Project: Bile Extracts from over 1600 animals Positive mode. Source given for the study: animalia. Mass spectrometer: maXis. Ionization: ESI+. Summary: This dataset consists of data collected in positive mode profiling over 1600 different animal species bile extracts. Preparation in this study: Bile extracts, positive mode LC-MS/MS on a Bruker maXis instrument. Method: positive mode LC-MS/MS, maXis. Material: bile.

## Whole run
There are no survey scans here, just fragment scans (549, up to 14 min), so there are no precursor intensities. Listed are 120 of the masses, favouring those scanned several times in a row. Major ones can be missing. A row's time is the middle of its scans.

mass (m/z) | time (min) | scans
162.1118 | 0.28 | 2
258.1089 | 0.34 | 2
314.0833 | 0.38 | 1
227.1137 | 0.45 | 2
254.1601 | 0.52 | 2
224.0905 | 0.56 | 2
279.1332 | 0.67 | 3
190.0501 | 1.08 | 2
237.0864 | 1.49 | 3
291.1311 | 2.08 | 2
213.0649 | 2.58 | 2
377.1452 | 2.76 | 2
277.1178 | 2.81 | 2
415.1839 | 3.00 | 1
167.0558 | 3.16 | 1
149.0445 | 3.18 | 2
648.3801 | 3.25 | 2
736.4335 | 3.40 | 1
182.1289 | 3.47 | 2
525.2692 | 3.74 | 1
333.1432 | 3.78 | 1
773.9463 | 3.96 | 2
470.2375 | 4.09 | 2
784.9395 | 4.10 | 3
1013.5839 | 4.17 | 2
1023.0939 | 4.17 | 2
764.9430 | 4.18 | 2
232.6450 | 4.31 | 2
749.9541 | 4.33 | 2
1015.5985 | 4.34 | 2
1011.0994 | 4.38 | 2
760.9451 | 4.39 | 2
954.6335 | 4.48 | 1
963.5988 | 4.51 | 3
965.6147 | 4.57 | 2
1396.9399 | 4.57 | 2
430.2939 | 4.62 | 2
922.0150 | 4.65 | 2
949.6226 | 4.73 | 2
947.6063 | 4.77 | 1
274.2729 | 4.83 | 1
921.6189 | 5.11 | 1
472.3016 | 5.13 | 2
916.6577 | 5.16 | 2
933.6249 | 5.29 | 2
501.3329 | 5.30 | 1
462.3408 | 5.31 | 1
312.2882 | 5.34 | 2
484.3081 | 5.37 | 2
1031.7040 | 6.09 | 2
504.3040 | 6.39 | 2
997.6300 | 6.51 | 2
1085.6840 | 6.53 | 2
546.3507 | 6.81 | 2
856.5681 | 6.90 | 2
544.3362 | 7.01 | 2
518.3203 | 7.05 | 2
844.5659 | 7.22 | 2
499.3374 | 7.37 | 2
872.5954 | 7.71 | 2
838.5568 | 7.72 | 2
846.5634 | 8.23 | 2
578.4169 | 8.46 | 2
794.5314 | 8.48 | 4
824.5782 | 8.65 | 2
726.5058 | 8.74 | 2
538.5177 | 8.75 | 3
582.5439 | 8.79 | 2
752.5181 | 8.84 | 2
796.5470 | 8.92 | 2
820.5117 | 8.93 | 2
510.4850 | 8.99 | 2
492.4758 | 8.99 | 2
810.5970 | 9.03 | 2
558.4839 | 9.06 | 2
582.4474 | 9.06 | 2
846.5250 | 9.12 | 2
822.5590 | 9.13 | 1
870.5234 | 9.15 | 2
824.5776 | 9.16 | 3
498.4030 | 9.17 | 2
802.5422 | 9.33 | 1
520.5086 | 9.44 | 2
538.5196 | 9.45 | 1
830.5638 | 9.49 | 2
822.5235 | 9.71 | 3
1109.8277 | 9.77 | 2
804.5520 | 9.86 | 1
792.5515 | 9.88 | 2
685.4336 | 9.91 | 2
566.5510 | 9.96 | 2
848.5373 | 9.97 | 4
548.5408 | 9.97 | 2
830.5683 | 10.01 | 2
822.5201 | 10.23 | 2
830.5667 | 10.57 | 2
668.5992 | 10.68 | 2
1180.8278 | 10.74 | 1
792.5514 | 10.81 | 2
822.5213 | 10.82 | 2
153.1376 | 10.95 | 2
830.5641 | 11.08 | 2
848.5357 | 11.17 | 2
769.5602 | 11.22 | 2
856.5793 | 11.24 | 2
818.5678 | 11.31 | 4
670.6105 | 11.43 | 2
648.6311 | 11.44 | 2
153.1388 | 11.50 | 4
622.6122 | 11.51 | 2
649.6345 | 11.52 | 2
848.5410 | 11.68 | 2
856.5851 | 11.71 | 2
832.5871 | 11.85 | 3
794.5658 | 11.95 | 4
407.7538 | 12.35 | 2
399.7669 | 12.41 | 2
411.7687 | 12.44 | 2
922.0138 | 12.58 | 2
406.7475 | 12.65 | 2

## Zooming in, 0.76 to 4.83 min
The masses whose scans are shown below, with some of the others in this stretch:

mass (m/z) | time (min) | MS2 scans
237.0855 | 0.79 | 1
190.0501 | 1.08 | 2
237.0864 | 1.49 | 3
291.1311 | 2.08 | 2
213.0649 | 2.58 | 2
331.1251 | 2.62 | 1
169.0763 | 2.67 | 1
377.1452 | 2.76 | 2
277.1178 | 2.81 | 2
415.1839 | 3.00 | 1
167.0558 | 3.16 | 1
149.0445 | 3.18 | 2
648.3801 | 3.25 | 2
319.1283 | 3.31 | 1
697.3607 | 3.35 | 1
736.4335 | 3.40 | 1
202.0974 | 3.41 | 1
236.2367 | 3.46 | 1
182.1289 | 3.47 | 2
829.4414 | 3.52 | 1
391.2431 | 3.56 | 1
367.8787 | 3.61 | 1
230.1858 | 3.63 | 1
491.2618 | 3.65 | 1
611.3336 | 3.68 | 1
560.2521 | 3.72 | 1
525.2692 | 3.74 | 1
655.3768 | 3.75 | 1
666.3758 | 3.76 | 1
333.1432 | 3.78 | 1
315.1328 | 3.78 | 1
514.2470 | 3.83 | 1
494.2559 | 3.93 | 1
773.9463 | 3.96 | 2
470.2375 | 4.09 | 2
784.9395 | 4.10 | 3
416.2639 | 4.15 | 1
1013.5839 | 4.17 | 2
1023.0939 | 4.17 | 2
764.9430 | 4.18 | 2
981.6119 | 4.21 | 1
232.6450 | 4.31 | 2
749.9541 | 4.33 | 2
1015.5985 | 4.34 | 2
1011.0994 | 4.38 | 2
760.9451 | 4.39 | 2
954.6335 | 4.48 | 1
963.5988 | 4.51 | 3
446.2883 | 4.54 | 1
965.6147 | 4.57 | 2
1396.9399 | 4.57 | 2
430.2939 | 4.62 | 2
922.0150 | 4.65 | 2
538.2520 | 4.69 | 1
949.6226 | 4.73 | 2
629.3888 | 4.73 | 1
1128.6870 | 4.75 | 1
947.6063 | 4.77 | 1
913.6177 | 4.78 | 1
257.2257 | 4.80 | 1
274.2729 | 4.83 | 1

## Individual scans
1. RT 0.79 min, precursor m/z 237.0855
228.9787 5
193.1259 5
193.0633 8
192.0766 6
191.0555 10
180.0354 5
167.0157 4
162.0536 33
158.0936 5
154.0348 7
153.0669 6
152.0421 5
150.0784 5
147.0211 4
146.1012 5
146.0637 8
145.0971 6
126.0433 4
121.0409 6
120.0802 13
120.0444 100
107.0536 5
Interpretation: Tentative composition C11H13N2O4+.
Peaks:
- 120.0444: C7H6NO+
- 120.0802: C8H10N+
- 153.0669: C7H9N2O2+
- 162.0536: C9H8NO2+
Structure candidates for C11H12N2O4 [M+H]+, most likely first:
- 2-[(4-acetamidobenzoyl)amino]acetic acid, CC(=O)Nc1ccc(C(=O)NCC(=O)O)cc1: 0.40
- something else: 0.60

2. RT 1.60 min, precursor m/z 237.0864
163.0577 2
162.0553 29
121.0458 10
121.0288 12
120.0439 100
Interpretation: [M+H]+ of C11H12N2O4, probably 2-[(4-acetamidobenzoyl)amino]acetic acid, CC(=O)Nc1ccc(C(=O)NCC(=O)O)cc1. Class: Benzene and substituted derivatives.
Peaks:
- 120.0439: C7H6NO+
- 121.0288: C7H5O2+
- 162.0553: C9H8NO2+ (piece *C(=O)c1ccc(NC(C)=O)cc1)
Structure candidates for C11H12N2O4 [M+H]+, most likely first:
- 2-[(4-acetamidobenzoyl)amino]acetic acid, CC(=O)Nc1ccc(C(=O)NCC(=O)O)cc1: 0.75
- something else: 0.25

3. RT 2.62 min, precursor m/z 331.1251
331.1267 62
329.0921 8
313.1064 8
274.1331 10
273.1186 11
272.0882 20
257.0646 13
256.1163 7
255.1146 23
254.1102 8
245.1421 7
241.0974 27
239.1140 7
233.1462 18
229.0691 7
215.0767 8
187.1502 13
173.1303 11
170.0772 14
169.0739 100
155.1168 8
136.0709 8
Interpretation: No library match. No formula scored well. Mass differences fit C6H10O5 to 169.0739.

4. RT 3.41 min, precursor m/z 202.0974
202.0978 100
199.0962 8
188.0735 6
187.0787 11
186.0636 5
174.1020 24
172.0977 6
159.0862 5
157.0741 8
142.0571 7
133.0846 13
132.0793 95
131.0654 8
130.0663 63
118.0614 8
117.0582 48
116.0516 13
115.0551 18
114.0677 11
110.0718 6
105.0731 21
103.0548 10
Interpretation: Tentative composition C11H12N3O+. The call may need more than this one scan.
Peaks:
- 103.0548: C8H7+
- 110.0718: C5H8N3+
- 115.0551: C9H7+
- 130.0663: C9H8N+
- 132.0793: C9H10N+
- 174.1020: C10H12N3+
- 202.0978: C11H12N3O+ precursor

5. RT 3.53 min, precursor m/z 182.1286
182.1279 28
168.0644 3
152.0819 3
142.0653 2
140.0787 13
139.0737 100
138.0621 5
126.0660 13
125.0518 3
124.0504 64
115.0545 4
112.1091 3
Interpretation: Likely formula C9H15N3O ([M+H]+, ion C9H16N3O+).
Peaks:
- 124.0504: C5H6N3O+
- 126.0660: C5H8N3O+
- 182.1279: C9H16N3O+ precursor

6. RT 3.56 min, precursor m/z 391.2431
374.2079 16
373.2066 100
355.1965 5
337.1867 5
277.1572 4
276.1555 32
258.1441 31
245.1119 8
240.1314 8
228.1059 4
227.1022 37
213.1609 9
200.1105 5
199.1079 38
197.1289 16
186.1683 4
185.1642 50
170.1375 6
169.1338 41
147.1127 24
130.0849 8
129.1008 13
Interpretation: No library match. Candidate ion formulas, none certain: C18H35N2O7+, score 0.18.

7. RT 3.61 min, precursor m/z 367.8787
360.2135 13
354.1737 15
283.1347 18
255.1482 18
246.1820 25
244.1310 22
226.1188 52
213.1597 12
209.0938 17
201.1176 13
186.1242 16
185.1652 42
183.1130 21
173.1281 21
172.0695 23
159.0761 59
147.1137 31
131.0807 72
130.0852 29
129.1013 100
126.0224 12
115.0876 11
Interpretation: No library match. No formula scored well. Small ions: 131.0807 C5H11N2O2+, 115.0876 C5H11N2O+.

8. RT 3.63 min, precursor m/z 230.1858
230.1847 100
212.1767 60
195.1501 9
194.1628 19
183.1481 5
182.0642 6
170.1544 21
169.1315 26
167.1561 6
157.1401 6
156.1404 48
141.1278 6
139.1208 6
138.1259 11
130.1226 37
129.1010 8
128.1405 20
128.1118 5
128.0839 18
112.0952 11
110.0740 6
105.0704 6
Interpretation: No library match. No formula scored well. Mass differences fit H2O to 212.1767, H2O + NH3 to 195.1501.

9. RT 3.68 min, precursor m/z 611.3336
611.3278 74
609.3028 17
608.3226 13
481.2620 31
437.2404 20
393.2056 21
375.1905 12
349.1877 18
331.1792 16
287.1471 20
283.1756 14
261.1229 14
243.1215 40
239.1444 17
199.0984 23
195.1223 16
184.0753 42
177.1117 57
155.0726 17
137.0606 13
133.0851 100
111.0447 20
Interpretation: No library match. No formula scored well. Small ions: 111.0447 C6H7O2+.

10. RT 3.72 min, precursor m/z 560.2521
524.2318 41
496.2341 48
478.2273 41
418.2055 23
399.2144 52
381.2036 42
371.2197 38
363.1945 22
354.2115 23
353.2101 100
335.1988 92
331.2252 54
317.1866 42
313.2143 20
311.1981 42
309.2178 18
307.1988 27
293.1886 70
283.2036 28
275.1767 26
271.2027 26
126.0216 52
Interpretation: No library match. No formula scored well. Mass differences fit 2 H2O to 524.2318, CH2O2 + H2O to 496.2341.

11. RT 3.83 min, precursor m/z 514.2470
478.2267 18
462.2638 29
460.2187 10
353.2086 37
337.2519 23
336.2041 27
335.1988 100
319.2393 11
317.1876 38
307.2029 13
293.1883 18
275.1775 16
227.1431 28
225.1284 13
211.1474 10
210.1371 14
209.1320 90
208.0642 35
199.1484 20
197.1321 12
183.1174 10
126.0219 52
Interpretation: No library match. No formula scored well. Mass differences fit 2 H2O to 478.2267, 3 H2O to 460.2187.

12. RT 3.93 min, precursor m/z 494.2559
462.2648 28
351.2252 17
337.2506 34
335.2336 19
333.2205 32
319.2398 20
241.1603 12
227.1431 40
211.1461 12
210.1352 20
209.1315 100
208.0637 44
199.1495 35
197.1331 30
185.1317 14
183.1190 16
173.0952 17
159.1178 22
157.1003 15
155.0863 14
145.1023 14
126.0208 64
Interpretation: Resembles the [M+H-2H2O]+ spectrum of Taurocholic acid (CC(CCC(=O)NCCS(=O)(=O)O)C1CCC2C3C(O)CC4CC(O)CCC4(C)C3CC(O)C12C, m/z 480.2778); the precursor differs by +O -H2. Ion formula C26H40NO6S+. Treat the relationship as a lead only.
Peaks:
- 126.0208: C2H8NO3S+
- 145.1023: C11H13+
- 157.1003: C12H13+
- 159.1178: C12H15+
- 173.0952: C12H13O+
- 183.1190: C11H19S+
- 185.1317: C14H17+
- 197.1331: C15H17+
- 208.0637: C7H14NO4S+
- 209.1315: C16H17+
- 211.1461: C16H19+
- 227.1431: C16H19O+
- 319.2398: C24H31+
- 333.2205: C24H29O+
- 337.2506: C24H33O+

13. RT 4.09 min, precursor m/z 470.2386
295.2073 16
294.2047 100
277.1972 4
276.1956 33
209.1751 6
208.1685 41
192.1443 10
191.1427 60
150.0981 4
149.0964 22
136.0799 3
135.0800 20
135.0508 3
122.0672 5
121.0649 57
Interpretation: Likely formula C23H35NO9 ([M+H]+, ion C23H36NO9+).
Peaks:
- 121.0649: C8H9O+
- 135.0800: C9H11O+
- 149.0964: C10H13O+
- 191.1427: C13H19O+
- 208.1685: C13H22NO+
- 276.1956: C17H26NO2+
- 294.2047: C17H28NO3+

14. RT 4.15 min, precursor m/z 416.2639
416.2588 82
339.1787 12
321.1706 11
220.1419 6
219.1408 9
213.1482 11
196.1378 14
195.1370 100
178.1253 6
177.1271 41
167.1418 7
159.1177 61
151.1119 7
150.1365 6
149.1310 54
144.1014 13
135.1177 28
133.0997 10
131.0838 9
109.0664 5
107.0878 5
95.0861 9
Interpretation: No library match. No formula scored well. Small ions: 159.1177 C12H15+, 135.1177 C10H15+, 95.0861 C7H11+.

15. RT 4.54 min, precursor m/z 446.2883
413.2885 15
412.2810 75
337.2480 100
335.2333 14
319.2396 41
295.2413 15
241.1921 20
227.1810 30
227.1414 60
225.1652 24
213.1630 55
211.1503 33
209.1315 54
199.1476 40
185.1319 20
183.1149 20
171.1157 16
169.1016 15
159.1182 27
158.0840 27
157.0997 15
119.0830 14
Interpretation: Likely formula C26H43NO7 ([M+H-2H2O]+, ion C26H40NO5+). Class: Steroids and steroid derivatives.
Peaks:
- 157.0997: C12H13+
- 169.1016: C13H13+
- 171.1157: C13H15+
- 185.1319: C14H17+
- 199.1476: C15H19+
- 209.1315: C16H17+
- 213.1630: C16H21+
- 225.1652: C17H21+
- 227.1414: C16H19O+
- 227.1810: C17H23+
- 295.2413: C22H31+
- 319.2396: C24H31+

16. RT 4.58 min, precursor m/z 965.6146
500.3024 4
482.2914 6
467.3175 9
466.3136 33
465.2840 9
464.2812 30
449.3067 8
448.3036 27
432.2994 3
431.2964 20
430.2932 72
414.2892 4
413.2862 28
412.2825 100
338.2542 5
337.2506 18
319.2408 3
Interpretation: Likely formula C27H46O5S ([2M+H]+, ion C54H93O10S2+). Another ion of the same compound would help confirm this.
Peaks:
- 337.2506: C24H33O+

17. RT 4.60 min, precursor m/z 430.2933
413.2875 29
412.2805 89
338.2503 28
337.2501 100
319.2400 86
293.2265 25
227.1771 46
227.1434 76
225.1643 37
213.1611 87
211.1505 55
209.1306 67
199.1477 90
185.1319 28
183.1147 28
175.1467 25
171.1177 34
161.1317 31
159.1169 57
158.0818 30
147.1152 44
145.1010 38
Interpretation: The ion is C26H40NO4+. Class: Steroids and steroid derivatives.
Peaks:
- 145.1010: C11H13+
- 147.1152: C11H15+
- 158.0818: C7H12NO3+
- 159.1169: C12H15+
- 161.1317: C12H17+
- 171.1177: C13H15+
- 175.1467: C13H19+
- 185.1319: C14H17+
- 199.1477: C15H19+
- 209.1306: C16H17+
- 225.1643: C17H21+
- 227.1434: C16H19O+
- 293.2265: C22H29+
- 319.2400: C24H31+
- 337.2501: C24H33O+
- 338.2503: C23H32NO+
- 412.2805: C26H38NO3+

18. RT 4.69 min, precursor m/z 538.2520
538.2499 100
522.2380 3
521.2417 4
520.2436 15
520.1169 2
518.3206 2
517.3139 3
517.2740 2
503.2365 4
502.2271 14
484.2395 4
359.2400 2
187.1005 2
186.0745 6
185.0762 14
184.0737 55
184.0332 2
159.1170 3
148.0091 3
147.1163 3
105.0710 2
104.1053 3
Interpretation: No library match. Candidate ion formulas, none certain: C27H37N3NaO7+, score 0.23. Mass differences fit H2O to 520.2436. Small ions: 159.1170 C12H15+.

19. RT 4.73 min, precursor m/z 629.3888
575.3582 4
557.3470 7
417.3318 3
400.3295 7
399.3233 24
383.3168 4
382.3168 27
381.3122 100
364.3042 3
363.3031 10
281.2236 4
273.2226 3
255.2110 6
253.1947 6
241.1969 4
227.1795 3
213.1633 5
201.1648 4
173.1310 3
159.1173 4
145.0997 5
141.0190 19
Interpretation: Likely formula C33H56O11 ([M+H]+, ion C33H57O11+). Much of the strong signal is not assigned to this ion.

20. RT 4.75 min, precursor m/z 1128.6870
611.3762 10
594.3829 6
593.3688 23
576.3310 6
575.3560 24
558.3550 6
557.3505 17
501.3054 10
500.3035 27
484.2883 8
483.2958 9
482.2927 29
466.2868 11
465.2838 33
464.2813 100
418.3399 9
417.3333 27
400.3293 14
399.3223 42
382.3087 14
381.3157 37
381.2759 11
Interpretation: Likely formula C29H49NO7S ([2M+NH4]+, ion C58H102N3O14S2+). Another ion of the same compound would help confirm this.

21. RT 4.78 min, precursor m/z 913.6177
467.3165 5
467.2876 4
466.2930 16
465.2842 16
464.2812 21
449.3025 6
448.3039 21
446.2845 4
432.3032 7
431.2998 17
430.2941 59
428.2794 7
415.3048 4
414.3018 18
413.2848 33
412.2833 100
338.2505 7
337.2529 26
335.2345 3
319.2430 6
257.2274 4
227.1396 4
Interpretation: Tentative composition C52H85N2O11+.
Peaks:
- 319.2430: C24H31+
- 337.2529: C24H33O+
- 338.2505: C16H36NO6+
- 412.2833: C26H38NO3+
- 414.3018: C26H40NO3+
- 428.2794: C26H38NO4+
- 430.2941: C26H40NO4+
- 446.2845: C33H36N+
- 448.3039: C26H42NO5+
- 465.2842: C26H41O7+
- 466.2930: C29H40NO4+
- 467.3165: C30H43O4+

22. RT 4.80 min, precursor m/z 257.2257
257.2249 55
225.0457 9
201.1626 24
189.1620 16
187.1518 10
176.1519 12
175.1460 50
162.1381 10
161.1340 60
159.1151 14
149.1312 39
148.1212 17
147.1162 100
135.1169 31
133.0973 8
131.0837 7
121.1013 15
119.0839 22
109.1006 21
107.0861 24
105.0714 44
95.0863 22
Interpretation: The ion is C19H29+.
Peaks:
- 95.0863: C7H11+
- 107.0861: C8H11+
- 109.1006: C8H13+
- 119.0839: C9H11+
- 121.1013: C9H13+
- 135.1169: C10H15+
- 147.1162: C11H15+
- 149.1312: C11H17+
- 189.1620: C14H21+
- 201.1626: C15H21+
- 257.2249: C19H29+ precursor
Structure candidates, most likely first:
- Androstane-3,17-diol, CC12CCC3C(CCC4CC(O)CCC43C)C1CCC2O as [M+H-2H2O]+: 0.16
- CC12CCCC1C1CC=C3CC(O)CCC3(C)C1CC2 as [M+H-H2O]+: 0.09
- CC12CCCC=C1CCC1C2CCC2(C)C(O)CCC12 as [M+H-H2O]+: 0.09
- something else: 0.66

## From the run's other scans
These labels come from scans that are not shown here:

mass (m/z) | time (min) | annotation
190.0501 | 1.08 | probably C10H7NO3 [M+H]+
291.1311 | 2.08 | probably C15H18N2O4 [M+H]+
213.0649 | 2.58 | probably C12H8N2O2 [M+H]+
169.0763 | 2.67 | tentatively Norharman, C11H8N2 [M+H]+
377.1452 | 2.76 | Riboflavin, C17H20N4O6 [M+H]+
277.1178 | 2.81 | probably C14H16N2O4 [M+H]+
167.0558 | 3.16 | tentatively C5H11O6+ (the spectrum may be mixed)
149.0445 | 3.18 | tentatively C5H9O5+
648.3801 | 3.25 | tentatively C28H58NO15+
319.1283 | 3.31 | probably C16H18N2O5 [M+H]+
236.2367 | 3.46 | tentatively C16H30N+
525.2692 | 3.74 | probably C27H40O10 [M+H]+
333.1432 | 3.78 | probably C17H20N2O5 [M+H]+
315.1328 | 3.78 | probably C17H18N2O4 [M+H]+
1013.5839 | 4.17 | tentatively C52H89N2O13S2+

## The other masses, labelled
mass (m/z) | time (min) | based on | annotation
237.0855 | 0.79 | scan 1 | tentatively C11H13N2O4+
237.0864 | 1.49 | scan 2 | likely 2-[(4-acetamidobenzoyl)amino]acetic acid, C11H12N2O4 [M+H]+
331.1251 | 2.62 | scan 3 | not assigned
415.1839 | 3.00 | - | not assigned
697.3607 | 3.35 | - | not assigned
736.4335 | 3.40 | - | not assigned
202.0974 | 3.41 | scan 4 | tentatively C11H12N3O+
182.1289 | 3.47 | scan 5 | probably C9H15N3O [M+H]+
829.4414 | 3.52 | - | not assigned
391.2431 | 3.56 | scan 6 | not assigned
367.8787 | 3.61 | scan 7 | not assigned
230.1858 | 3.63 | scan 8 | not assigned
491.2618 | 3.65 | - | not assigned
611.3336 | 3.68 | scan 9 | not assigned
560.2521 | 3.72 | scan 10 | not assigned
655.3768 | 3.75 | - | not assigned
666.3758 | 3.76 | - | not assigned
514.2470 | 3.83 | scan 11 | not assigned
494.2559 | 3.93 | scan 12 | C26H40NO6S+
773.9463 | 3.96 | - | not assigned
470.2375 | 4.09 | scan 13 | probably C23H35NO9 [M+H]+
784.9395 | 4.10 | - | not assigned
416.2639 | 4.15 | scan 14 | not assigned
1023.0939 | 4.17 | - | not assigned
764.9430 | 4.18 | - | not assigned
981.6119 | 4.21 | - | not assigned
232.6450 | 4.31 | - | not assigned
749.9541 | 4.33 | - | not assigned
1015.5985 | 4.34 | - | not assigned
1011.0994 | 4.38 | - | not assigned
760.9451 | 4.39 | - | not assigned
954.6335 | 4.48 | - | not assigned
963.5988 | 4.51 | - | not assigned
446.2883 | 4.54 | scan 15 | probably C26H43NO7 [M+H-2H2O]+
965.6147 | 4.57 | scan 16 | probably C27H46O5S [2M+H]+
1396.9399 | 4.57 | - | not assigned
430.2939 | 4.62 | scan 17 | C26H40NO4+
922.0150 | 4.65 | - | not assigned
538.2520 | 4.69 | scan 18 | not assigned
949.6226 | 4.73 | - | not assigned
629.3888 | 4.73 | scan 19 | probably C33H56O11 [M+H]+ (the spectrum may be mixed)
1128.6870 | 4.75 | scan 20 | probably C29H49NO7S [2M+NH4]+
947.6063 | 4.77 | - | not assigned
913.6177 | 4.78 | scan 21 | tentatively C52H85N2O11+
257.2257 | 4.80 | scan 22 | C19H29+
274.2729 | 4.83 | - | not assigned